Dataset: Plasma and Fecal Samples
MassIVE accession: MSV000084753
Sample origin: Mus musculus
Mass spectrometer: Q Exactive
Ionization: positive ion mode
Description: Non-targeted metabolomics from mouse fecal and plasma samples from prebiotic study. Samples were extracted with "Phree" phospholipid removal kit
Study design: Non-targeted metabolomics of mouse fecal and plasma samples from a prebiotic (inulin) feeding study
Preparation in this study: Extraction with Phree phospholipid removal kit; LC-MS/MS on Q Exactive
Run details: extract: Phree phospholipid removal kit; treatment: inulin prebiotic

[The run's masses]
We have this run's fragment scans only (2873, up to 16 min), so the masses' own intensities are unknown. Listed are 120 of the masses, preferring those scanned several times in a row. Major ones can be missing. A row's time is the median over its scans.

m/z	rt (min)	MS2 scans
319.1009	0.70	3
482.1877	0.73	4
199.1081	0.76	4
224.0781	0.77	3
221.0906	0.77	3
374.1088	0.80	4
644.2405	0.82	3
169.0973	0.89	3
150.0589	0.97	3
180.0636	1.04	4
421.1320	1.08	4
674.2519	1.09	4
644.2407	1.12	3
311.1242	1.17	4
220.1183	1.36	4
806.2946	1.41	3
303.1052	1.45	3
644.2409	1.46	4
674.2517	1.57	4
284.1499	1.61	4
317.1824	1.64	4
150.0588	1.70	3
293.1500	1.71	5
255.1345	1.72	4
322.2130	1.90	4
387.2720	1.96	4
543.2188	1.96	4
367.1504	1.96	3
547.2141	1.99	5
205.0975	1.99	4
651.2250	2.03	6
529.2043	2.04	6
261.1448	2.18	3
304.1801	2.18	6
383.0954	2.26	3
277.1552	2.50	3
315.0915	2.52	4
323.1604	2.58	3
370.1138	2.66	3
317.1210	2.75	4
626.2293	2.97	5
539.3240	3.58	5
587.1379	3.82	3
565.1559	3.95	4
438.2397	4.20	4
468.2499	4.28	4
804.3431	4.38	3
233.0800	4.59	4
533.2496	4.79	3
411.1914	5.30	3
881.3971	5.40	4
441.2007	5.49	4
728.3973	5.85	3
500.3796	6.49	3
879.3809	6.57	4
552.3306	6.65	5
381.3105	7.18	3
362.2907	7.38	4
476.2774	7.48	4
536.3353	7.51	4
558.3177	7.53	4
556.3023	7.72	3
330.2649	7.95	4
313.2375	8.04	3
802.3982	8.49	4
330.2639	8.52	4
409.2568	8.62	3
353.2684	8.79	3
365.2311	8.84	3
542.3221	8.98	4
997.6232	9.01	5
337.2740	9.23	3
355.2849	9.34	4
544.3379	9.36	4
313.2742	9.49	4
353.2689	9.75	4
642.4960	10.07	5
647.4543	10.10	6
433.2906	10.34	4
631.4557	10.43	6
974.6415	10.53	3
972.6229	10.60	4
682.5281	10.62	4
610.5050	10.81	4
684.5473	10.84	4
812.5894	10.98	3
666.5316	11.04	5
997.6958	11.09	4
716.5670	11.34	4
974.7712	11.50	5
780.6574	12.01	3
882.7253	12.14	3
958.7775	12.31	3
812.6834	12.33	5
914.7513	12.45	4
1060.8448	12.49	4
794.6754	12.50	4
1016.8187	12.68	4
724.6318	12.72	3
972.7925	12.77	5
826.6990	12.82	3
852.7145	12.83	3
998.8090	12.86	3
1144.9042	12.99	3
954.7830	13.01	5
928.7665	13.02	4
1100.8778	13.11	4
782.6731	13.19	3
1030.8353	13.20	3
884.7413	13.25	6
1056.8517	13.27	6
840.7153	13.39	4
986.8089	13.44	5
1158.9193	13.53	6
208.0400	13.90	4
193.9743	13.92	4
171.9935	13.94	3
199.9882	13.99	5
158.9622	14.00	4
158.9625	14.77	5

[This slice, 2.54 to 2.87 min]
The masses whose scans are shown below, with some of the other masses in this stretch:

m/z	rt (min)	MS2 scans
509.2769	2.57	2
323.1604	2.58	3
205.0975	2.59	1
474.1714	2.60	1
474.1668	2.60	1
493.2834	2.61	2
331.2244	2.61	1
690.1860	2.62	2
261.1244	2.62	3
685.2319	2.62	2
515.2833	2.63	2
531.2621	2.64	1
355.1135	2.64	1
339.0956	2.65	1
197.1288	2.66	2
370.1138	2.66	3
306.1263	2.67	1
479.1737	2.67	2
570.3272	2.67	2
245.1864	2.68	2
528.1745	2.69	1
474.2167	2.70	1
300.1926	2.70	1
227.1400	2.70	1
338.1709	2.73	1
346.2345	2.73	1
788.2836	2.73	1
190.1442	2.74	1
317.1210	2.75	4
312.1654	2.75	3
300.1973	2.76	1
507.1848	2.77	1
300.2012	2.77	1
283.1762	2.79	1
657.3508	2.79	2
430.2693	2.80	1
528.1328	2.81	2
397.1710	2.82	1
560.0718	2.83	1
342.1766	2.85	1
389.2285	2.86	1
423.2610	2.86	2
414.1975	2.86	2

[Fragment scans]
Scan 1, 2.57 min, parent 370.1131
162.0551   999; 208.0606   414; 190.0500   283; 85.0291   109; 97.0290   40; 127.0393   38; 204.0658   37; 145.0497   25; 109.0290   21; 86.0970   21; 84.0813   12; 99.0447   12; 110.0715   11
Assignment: The ion is C16H20NO9+. Confidence 1.00.
Fragment ions: 85.0291 C4H5O2+ | 162.0551 C9H8NO2+ | 190.0500 C10H8NO3+ | 208.0606 C10H10NO4+

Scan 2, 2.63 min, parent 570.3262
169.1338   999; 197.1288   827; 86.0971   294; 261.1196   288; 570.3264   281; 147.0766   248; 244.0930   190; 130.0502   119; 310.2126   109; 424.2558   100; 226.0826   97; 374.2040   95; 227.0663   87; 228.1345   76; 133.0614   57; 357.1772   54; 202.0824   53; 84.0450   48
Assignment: Ion C25H44N7O8+, likely [M+H]+ of C25H43N7O8; structure open. Confidence 0.97. Likely class: Polypeptides.
Fragment ions: 84.0450 C4H6NO+ | 86.0971 C5H12N+ | 130.0502 C5H8NO3+ | 133.0614 C4H9N2O3+ | 147.0766 C5H11N2O3+ | 169.1338 C9H17N2O+ | 197.1288 C10H17N2O2+ | 202.0824 C7H12N3O4+ | 226.0826 C9H12N3O4+ | 227.0663 C9H11N2O5+ | 228.1345 C10H18N3O3+ | 244.0930 C9H14N3O5+ | 261.1196 C9H17N4O5+ | 310.2126 C16H28N3O3+ | 357.1772 C15H25N4O6+ | 374.2040 C15H28N5O6+ | 424.2558 C20H34N5O5+ | 570.3264 C25H44N7O8+ (precursor)

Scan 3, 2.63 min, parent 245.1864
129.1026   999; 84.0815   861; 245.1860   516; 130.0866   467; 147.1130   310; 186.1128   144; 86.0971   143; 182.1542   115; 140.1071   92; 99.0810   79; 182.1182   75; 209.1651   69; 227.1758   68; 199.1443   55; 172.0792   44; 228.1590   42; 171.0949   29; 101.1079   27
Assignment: [M+H]+ of C12H24N2O3; best candidate, uncertain: 6-amino-2-(hexanoylamino)hexanoic acid, CCCCCC(=O)NC(CCCCN)C(=O)O. Confidence 0.62. Likely class: Carboxylic acids and derivatives.
Fragment ions: 84.0815 C5H10N+ | 86.0971 C5H12N+ | 99.0810 C6H11O+ | 129.1026 C6H13N2O+ | 130.0866 C6H12NO2+ | 140.1071 C8H14NO+ | 147.1130 C6H15N2O2+ (loss of C6H10O) | 182.1182 C10H16NO2+ | 182.1542 C11H20NO+ (loss of CH5NO2) | 186.1128 C9H16NO3+ (loss of C3H9N) | 199.1443 C10H19N2O2+ (loss of C2H6O) | 209.1651 C12H21N2O+ (loss of 2 H2O) | 227.1758 C12H23N2O2+ (loss of H2O) | 228.1590 C12H22NO3+ (loss of NH3) | 245.1860 C12H25N2O3+ (precursor)
Candidates for C12H24N2O3 [M+H]+, with the chance of each: 6-amino-2-(hexanoylamino)hexanoic acid, CCCCCC(=O)NC(CCCCN)C(=O)O: 0.62 | 2-amino-6-(hexanoylamino)hexanoic acid, CCCCCC(=O)NCCCCC(N)C(=O)O: 0.05 | not listed: 0.33

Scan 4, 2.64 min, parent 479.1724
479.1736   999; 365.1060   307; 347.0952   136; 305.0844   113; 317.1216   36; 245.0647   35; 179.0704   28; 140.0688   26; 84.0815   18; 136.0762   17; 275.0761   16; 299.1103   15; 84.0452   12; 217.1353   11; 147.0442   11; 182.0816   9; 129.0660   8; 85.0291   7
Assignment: Ion C18H32NaO13+, likely [M+Na]+ of C18H32O13; structure open. Confidence 0.95.
Fragment ions: 179.0704 C10H11O3+ | 245.0647 C8H14NaO7+ | 275.0761 C11H15O8+ | 299.1103 C12H20NaO7+ | 305.0844 C10H18NaO9+ | 317.1216 C12H22NaO8+ | 347.0952 C12H20NaO10+ | 365.1060 C12H22NaO11+ | 479.1736 C18H32NaO13+ (precursor)
Candidates for C18H32O13 [M+Na]+, with the chance of each: CC(C)CC(OC1OC(COC2OC(CO)C(O)C(O)C2O)C(O)C(O)C1O)C(=O)O (in silico): 0.09 | CC1OC(OC2C(O)C(CO)OC(O)C2OC2OC(CO)C(O)C(O)C2O)CCC1O: 0.04 | not listed: 0.87

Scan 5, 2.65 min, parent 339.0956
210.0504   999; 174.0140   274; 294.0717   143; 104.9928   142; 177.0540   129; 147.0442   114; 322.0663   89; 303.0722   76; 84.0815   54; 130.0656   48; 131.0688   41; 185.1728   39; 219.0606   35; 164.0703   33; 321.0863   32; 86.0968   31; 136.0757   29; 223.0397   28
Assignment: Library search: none. Formula candidates: C13H15N4O7+ 0.21. By mass alone: 84.0815 C5H10N+.

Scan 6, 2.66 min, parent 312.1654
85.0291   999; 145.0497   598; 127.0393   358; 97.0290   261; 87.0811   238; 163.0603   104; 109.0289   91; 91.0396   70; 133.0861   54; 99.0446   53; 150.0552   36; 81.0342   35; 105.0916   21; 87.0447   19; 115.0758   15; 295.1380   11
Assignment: Ion C12H26NO8+, likely [M+NH4]+ of C12H22O8; structure open. Confidence 1.00.
Fragment ions: 85.0291 C4H5O2+ | 87.0811 C5H11O+ | 91.0396 C3H7O3+ | 97.0290 C5H5O2+ | 99.0446 C5H7O2+ | 109.0289 C6H5O2+ | 127.0393 C6H7O3+ | 133.0861 C6H13O3+ | 145.0497 C6H9O4+ | 163.0603 C6H11O5+

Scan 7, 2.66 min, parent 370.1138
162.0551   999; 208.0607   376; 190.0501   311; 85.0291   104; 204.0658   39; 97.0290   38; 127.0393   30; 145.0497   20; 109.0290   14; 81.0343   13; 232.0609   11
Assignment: The ion is C16H20NO9+. Confidence 1.00. Likely class: Indoles and derivatives.
Fragment ions: 85.0291 C4H5O2+ | 162.0551 C9H8NO2+ | 190.0501 C10H8NO3+ | 208.0607 C10H10NO4+

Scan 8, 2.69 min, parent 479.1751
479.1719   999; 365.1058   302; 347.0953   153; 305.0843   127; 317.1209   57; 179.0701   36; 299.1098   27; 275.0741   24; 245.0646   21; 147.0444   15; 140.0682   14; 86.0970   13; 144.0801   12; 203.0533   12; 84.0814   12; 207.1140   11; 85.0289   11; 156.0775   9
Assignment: Ion C18H32NaO13+, likely [M+Na]+ of C18H32O13; structure open. Confidence 0.95.
Fragment ions: 147.0444 C9H7O2+ | 179.0701 C10H11O3+ | 245.0646 C8H14NaO7+ | 275.0741 C9H16NaO8+ | 299.1098 C12H20NaO7+ | 305.0843 C10H18NaO9+ | 317.1209 C12H22NaO8+ | 347.0953 C12H20NaO10+ | 365.1058 C12H22NaO11+ | 479.1719 C18H32NaO13+ (precursor)
Candidates for C18H32O13 [M+Na]+, with the chance of each: CC(C)CC(OC1OC(COC2OC(CO)C(O)C(O)C2O)C(O)C(O)C1O)C(=O)O (in silico): 0.09 | CC1OC(OC2C(O)C(CO)OC(O)C2OC2OC(CO)C(O)C(O)C2O)CCC1O: 0.04 | not listed: 0.87

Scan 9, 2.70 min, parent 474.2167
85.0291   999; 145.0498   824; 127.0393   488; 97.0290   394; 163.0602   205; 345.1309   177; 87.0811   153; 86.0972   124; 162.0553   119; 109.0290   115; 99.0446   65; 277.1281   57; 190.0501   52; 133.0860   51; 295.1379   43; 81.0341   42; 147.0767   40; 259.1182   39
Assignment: Comes out with scan 4, and the two masses fit one molecule, C18H32O13, as [M+Na]+ there and [M+NH4]+ here. That would make the ion C18H36NO13+.
Fragment ions: 81.0341 C5H5O+ | 85.0291 C4H5O2+ | 87.0811 C5H11O+ | 97.0290 C5H5O2+ | 99.0446 C5H7O2+ | 109.0290 C6H5O2+ | 127.0393 C6H7O3+ | 133.0860 C6H13O3+ | 145.0498 C6H9O4+ | 162.0553 C9H8NO2+ | 163.0602 C6H11O5+ | 190.0501 C10H8NO3+ | 277.1281 C12H21O7+

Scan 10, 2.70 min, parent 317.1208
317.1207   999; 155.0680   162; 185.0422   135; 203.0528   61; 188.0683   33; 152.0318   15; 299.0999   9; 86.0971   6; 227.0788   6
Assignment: Appears at about the same time as scan 6, and together they fit one molecule, C12H22O8, as [M+NH4]+ there and [M+Na]+ here. So this ion is probably C12H22NaO8+.
Fragment ions: 155.0680 C6H12NaO3+ | 185.0422 C6H10NaO5+ | 203.0528 C6H12NaO6+ | 317.1207 C12H22NaO8+ (precursor)

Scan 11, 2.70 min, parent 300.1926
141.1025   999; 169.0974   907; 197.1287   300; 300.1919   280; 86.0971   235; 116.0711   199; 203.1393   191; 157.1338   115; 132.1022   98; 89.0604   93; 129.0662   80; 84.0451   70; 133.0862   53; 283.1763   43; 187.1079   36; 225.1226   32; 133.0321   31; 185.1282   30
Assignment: Ion C14H26N3O4+, likely [M+H]+ of C14H25N3O4; structure open. Confidence 0.96. Likely class: Carboxylic acids and derivatives.
Fragment ions: 84.0451 C4H6NO+ | 86.0971 C5H12N+ | 116.0711 C5H10NO2+ | 129.0662 C5H9N2O2+ | 132.1022 C6H14NO2+ | 141.1025 C7H13N2O+ | 157.1338 C8H17N2O+ | 169.0974 C8H13N2O2+ | 197.1287 C10H17N2O2+ | 203.1393 C9H19N2O3+ (loss of C5H7NO) | 300.1919 C14H26N3O4+ (precursor)

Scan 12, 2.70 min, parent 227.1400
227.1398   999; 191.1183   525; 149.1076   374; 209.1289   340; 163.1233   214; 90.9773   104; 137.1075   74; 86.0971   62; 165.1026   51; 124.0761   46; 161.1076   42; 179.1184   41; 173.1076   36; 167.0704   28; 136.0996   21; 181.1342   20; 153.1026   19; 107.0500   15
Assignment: Ion C11H19N2O3+, likely [M+H]+ of C11H18N2O3; structure open. Confidence 0.97. Likely class: Diazines.
Fragment ions: 86.0971 C5H12N+ | 124.0761 C7H10NO+ | 137.1075 C8H13N2+ (loss of C3H6O3) | 149.1076 C9H13N2+ (loss of C2H6O3) | 161.1076 C10H13N2+ | 163.1233 C10H15N2+ (loss of CH2O2 + H2O) | 165.1026 C9H13N2O+ (loss of C2H6O2) | 167.0704 C9H11O3+ (loss of C2H8N2) | 173.1076 C11H13N2+ (loss of 3 H2O) | 179.1184 C10H15N2O+ (loss of CH4O2) | 191.1183 C11H15N2O+ (loss of 2 H2O) | 209.1289 C11H17N2O2+ (loss of H2O) | 227.1398 C11H19N2O3+ (precursor)
Candidates for C11H18N2O3 [M+H]+, with the chance of each: Cc1nc(C)c(CC(O)C(O)CO)nc1C (in silico): 0.12 | not listed: 0.88

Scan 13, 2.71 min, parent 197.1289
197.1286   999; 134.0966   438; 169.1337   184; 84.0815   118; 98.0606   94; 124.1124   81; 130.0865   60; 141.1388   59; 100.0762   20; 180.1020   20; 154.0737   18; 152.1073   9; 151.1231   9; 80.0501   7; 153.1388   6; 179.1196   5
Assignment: The ion is C10H17N2O2+. Confidence 1.00. Likely class: Carboxylic acids and derivatives. Possibly formed in the source.
Fragment ions: 84.0815 C5H10N+ | 98.0606 C5H8NO+ (loss of C5H9NO) | 100.0762 C5H10NO+ (loss of C5H7NO) | 124.1124 C8H14N+ (loss of C2H3NO2) | 130.0865 C6H12NO2+ (loss of C4H5N) | 134.0966 C9H12N+ (loss of CH5NO2) | 141.1388 C8H17N2+ (loss of C2O2) | 169.1337 C9H17N2O+ (loss of CO) | 180.1020 C10H14NO2+ (loss of NH3) | 197.1286 C10H17N2O2+ (precursor)

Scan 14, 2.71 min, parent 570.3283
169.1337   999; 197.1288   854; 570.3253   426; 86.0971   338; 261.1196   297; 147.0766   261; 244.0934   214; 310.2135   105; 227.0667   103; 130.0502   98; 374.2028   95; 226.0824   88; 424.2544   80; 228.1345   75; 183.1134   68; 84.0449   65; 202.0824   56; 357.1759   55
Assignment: Ion C25H44N7O8+, likely [M+H]+ of C25H43N7O8; structure open. Confidence 0.97. Likely class: Polypeptides.
Fragment ions: 84.0449 C4H6NO+ | 86.0971 C5H12N+ | 130.0502 C5H8NO3+ | 147.0766 C5H11N2O3+ | 169.1337 C9H17N2O+ | 183.1134 C9H15N2O2+ | 197.1288 C10H17N2O2+ | 202.0824 C7H12N3O4+ | 226.0824 C9H12N3O4+ | 227.0667 C9H11N2O5+ | 228.1345 C10H18N3O3+ | 244.0934 C9H14N3O5+ | 261.1196 C9H17N4O5+ | 310.2135 C16H28N3O3+ | 374.2028 C15H28N5O6+ | 570.3253 C25H44N7O8+ (precursor)

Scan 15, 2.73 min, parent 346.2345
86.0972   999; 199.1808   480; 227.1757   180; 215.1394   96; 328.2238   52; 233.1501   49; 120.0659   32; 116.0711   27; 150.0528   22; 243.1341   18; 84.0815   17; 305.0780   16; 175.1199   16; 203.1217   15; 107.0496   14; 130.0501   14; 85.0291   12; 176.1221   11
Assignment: Ion C16H32N3O5+, likely [M+H]+ of C16H31N3O5; structure open. Confidence 1.00. Likely class: Polypeptides.
Fragment ions: 86.0972 C5H12N+ | 199.1808 C11H23N2O+ | 215.1394 C10H19N2O3+ | 227.1757 C12H23N2O2+ | 233.1501 C10H21N2O4+ | 328.2238 C16H30N3O4+ (loss of H2O)

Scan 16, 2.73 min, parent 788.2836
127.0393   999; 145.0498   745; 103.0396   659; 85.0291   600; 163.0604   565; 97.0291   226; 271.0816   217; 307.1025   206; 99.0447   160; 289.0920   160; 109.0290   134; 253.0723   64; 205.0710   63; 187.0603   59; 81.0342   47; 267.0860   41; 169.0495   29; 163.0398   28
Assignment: Ion C31H50NO22+, likely [M+NH4]+ of C31H46O22; structure open. Confidence 0.94. Likely class: Saccharolipids.
Fragment ions: 81.0342 C5H5O+ | 85.0291 C4H5O2+ | 97.0291 C5H5O2+ | 99.0447 C5H7O2+ | 103.0396 C4H7O3+ | 109.0290 C6H5O2+ | 127.0393 C6H7O3+ | 145.0498 C6H9O4+ | 163.0604 C6H11O5+ | 187.0603 C8H11O5+ | 205.0710 C8H13O6+ | 253.0723 C12H13O6+ | 267.0860 C13H15O6+ | 271.0816 C12H15O7+ | 289.0920 C12H17O8+ | 307.1025 C12H19O9+

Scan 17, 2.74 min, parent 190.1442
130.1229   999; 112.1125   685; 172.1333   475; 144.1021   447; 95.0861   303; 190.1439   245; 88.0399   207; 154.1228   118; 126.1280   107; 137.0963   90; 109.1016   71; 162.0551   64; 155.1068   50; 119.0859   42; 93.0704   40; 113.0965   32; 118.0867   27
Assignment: Ion C9H20NO3+, likely [M+H]+ of C9H19NO3; structure open. Confidence 0.97.
Fragment ions: 88.0399 C3H6NO2+ | 95.0861 C7H11+ | 109.1016 C8H13+ | 112.1125 C7H14N+ (loss of C2H6O3) | 119.0859 C9H11+ | 126.1280 C8H16N+ (loss of CH2O2 + H2O) | 130.1229 C7H16NO+ (loss of C2H4O2) | 137.0963 C9H13O+ (loss of 2 H2O + NH3) | 144.1021 C7H14NO2+ (loss of C2H6O) | 154.1228 C9H16NO+ (loss of 2 H2O) | 155.1068 C9H15O2+ (loss of H2O + NH3) | 172.1333 C9H18NO2+ (loss of H2O) | 190.1439 C9H20NO3+ (precursor)
Candidates for C9H19NO3 [M+H]+, with the chance of each: CCCCCC(O)C(N)CC(=O)O (in silico): 0.12 | CCCCC(O)CC(N)CC(=O)O (in silico): 0.05 | not listed: 0.83

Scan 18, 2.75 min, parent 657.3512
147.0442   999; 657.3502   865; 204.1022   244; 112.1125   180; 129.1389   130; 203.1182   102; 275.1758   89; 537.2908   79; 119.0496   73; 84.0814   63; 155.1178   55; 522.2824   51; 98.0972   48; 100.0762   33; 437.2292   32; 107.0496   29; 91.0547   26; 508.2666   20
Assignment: Ion formula probably C34H49N4O9+. Confidence 0.74.
Fragment ions: 84.0814 C5H10N+ | 98.0972 C6H12N+ | 112.1125 C7H14N+ | 119.0496 C8H7O+ | 129.1389 C7H17N2+ | 147.0442 C9H7O2+ | 155.1178 C8H15N2O+ | 203.1182 C12H15N2O+ | 204.1022 C12H14NO2+ | 275.1758 C16H23N2O2+ | 522.2824 C26H40N3O8+ | 537.2908 C26H41N4O8+ | 657.3502 C34H49N4O9+ (precursor)
Candidates for C34H48N4O9 [M+H]+, with the chance of each: O=C1CC(c2ccc(O)cc2)NCCCNCCCCN(C(=O)C=Cc2ccc(OC3OC(CO)C(O)C(O)C3O)cc2)CCCN1 (in silico): 0.11 | O=C1CC(c2ccc(OC3OC(CO)C(O)C(O)C3O)cc2)NCCCNCCCCN(C(=O)C=Cc2ccc(O)cc2)CCCN1 (in silico): 0.03 | not listed: 0.86

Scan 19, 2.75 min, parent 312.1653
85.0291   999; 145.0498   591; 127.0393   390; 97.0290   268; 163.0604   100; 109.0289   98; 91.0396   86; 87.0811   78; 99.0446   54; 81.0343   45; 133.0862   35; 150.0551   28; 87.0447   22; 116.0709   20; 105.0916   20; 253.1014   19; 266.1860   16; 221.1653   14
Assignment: Ion C12H26NO8+, likely [M+NH4]+ of C12H22O8; structure open. Confidence 1.00.
Fragment ions: 81.0343 C5H5O+ | 85.0291 C4H5O2+ | 87.0811 C5H11O+ | 91.0396 C3H7O3+ | 97.0290 C5H5O2+ | 99.0446 C5H7O2+ | 109.0289 C6H5O2+ | 127.0393 C6H7O3+ | 145.0498 C6H9O4+ | 163.0604 C6H11O5+

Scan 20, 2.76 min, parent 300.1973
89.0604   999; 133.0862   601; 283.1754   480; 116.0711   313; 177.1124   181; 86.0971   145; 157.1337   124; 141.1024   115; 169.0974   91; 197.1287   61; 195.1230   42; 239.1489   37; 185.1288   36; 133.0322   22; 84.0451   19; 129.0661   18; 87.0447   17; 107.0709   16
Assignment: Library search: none. No formula scored well. By mass alone: 116.0711 C5H10NO2+, 89.0604 C4H9O2+, 86.0971 C5H12N+.

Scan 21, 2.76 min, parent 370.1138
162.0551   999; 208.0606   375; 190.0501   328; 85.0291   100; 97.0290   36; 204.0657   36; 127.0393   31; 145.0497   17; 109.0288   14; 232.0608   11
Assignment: The ion is C16H20NO9+. Confidence 1.00.
Fragment ions: 85.0291 C4H5O2+ | 162.0551 C9H8NO2+ | 190.0501 C10H8NO3+ | 208.0606 C10H10NO4+

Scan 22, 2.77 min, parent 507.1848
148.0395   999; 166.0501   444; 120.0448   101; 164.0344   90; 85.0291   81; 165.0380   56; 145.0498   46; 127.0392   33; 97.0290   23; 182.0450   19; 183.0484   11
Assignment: Level 3: related to the [M+NH4]+ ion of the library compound, NC(=O)C(OC1OC(COC2OC(CO)C(O)C(O)C2O)C(O)C(O)C1O)c1ccccc1, with +O -H2 (+13.9793 Da). (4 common, 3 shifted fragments) That gives C20H27NO13 ([M+NH4]+). Likely change: CH2 oxidized to a carbonyl. The formula is firmer than the structure.
Fragment ions: 85.0291 C4H5O2+ | 97.0290 C5H5O2+ | 120.0448 C7H6NO+ | 127.0392 C6H7O3+ | 145.0498 C6H9O4+ | 148.0395 C8H6NO2+ | 166.0501 C8H8NO3+

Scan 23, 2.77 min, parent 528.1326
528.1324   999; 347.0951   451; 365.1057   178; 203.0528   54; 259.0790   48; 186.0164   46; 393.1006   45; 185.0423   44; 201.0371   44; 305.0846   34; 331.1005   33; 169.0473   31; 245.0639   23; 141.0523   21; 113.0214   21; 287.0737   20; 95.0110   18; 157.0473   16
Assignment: Ion C20H27NNaO14+, likely [M+Na]+ of C20H27NO14; structure open. Confidence 0.94. Likely class: Benzoxazines.
Fragment ions: 95.0110 C3H4NaO2+ | 113.0214 C3H6NaO3+ | 141.0523 C5H10NaO3+ | 169.0473 C6H10NaO4+ | 185.0423 C6H10NaO5+ | 186.0164 C8H5NNaO3+ | 201.0371 C6H10NaO6+ | 203.0528 C6H12NaO6+ | 245.0639 C8H14NaO7+ | 259.0790 C9H16NaO7+ | 287.0737 C10H16NaO8+ | 305.0846 C10H18NaO9+ | 331.1005 C12H20NaO9+ | 347.0951 C12H20NaO10+ | 365.1057 C12H22NaO11+ | 393.1006 C13H22NaO12+ | 528.1324 C20H27NNaO14+ (precursor)
Candidates for C20H27NO14 [M+Na]+, with the chance of each: DIBOA + O-Hex-Hex, O=C1C(OC2OC(CO)C(OC3OC(CO)C(O)C(O)C3O)C(O)C2O)Oc2ccccc2N1O: 0.20 | O=C1C(OC2OC(COC3OC(CO)C(O)C(O)C3O)C(O)C(O)C2O)Oc2ccccc2N1O (in silico): 0.08 | not listed: 0.72

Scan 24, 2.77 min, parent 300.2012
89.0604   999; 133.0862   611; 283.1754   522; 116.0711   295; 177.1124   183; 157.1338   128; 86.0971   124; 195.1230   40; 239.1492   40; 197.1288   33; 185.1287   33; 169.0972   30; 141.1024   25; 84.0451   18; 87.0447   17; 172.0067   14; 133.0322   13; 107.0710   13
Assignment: The ion is C12H30NO7+. Confidence 1.00. Likely class: Organooxygen compounds.
Fragment ions: 89.0604 C4H9O2+ | 133.0862 C6H13O3+ | 195.1230 C8H19O5+ | 283.1754 C12H27O7+ (loss of NH3)

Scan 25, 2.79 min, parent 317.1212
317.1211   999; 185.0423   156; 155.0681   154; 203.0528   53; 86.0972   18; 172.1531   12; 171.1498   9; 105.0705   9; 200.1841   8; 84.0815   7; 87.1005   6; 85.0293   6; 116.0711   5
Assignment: Appears at about the same time as scan 6, and together they fit one molecule, C12H22O8, as [M+NH4]+ there and [M+Na]+ here. Without that clue: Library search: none. No formula scored well. Neutral losses: C6H10O5 to 155.0681. By mass alone: 105.0705 C8H9+, 86.0972 C5H12N+.

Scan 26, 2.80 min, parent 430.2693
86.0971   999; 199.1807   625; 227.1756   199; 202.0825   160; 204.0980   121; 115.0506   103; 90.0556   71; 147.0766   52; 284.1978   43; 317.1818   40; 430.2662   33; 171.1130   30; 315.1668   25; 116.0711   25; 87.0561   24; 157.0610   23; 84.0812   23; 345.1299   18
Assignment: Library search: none. No formula scored well. By mass alone: 147.0766 C5H11N2O3+, 115.0506 C4H7N2O2+, 90.0556 C3H8NO2+, 86.0971 C5H12N+.

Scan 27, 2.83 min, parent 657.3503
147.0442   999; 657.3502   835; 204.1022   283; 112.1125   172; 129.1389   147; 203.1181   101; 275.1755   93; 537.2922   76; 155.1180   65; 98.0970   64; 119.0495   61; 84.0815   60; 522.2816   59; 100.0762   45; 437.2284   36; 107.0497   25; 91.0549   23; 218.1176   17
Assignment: Ion formula probably C34H49N4O9+. Confidence 0.74.
Fragment ions: 84.0815 C5H10N+ | 98.0970 C6H12N+ | 100.0762 C5H10NO+ | 112.1125 C7H14N+ | 119.0495 C8H7O+ | 129.1389 C7H17N2+ | 147.0442 C9H7O2+ | 155.1180 C8H15N2O+ | 203.1181 C12H15N2O+ | 204.1022 C12H14NO2+ | 275.1755 C16H23N2O2+ | 522.2816 C26H40N3O8+ | 537.2922 C26H41N4O8+ | 657.3502 C34H49N4O9+ (precursor)
Candidates for C34H48N4O9 [M+H]+, with the chance of each: O=C1CC(c2ccc(O)cc2)NCCCNCCCCN(C(=O)C=Cc2ccc(OC3OC(CO)C(O)C(O)C3O)cc2)CCCN1 (in silico): 0.11 | O=C1CC(c2ccc(OC3OC(CO)C(O)C(O)C3O)cc2)NCCCNCCCCN(C(=O)C=Cc2ccc(O)cc2)CCCN1 (in silico): 0.03 | not listed: 0.86

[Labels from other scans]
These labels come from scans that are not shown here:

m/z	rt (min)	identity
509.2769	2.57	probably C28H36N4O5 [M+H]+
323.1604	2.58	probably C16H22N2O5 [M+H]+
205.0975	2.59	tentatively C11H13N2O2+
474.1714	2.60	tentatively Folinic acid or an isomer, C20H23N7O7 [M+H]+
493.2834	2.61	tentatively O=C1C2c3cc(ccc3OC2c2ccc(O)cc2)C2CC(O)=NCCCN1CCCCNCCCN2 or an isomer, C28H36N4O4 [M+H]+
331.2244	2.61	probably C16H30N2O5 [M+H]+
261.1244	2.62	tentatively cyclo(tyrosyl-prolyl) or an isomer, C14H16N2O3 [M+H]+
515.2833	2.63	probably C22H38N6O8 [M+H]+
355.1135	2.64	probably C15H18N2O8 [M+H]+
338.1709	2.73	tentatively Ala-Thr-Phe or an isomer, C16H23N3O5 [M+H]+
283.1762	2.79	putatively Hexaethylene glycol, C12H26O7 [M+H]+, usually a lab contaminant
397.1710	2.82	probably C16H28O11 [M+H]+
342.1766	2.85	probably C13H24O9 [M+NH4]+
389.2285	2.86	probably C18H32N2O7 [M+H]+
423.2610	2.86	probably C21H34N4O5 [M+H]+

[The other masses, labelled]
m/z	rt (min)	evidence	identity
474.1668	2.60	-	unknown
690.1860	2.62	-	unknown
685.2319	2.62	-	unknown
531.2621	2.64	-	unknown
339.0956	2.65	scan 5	unknown
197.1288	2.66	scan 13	C10H17N2O2+
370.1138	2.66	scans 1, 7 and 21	C16H20NO9+
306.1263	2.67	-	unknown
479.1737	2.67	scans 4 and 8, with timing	probably [M+Na]+ of the molecule that gives 474.2167 (C18H32O13)
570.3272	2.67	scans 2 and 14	probably C25H43N7O8 [M+H]+
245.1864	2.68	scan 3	tentatively 6-amino-2-(hexanoylamino)hexanoic acid, C12H24N2O3 [M+H]+
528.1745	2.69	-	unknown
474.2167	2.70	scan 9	probably C18H32O13 [M+NH4]+
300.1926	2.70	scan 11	probably C14H25N3O4 [M+H]+
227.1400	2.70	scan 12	probably C11H18N2O3 [M+H]+
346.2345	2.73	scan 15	probably C16H31N3O5 [M+H]+
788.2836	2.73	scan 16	probably C31H46O22 [M+NH4]+
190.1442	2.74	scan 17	probably C9H19NO3 [M+H]+
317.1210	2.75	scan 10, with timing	probably [M+Na]+ of the molecule that gives 312.1654 (C12H22O8)
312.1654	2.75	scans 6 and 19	probably C12H22O8 [M+NH4]+
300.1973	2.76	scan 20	unknown
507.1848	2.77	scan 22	probably C20H27NO13 [M+NH4]+
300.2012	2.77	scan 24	C12H30NO7+
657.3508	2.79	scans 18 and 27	tentatively C34H49N4O9+
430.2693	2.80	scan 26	unknown
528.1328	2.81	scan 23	probably C20H27NO14 [M+Na]+
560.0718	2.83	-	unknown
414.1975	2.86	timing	probably [M+NH4]+ of the molecule that gives 397.1710 (C16H28O11)

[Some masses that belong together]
- At 2.70 min, 2 masses probably come from one molecule, C18H32O13: 474.2167 [M+NH4]+ and 479.1737 [M+Na]+.
- At 2.75 min, 2 masses probably come from one molecule, C12H22O8: 312.1654 [M+NH4]+ and 317.1210 [M+Na]+.
- At 2.82 min, 2 masses probably come from one molecule, C16H28O11: 397.1710 [M+H]+ and 414.1975 [M+NH4]+.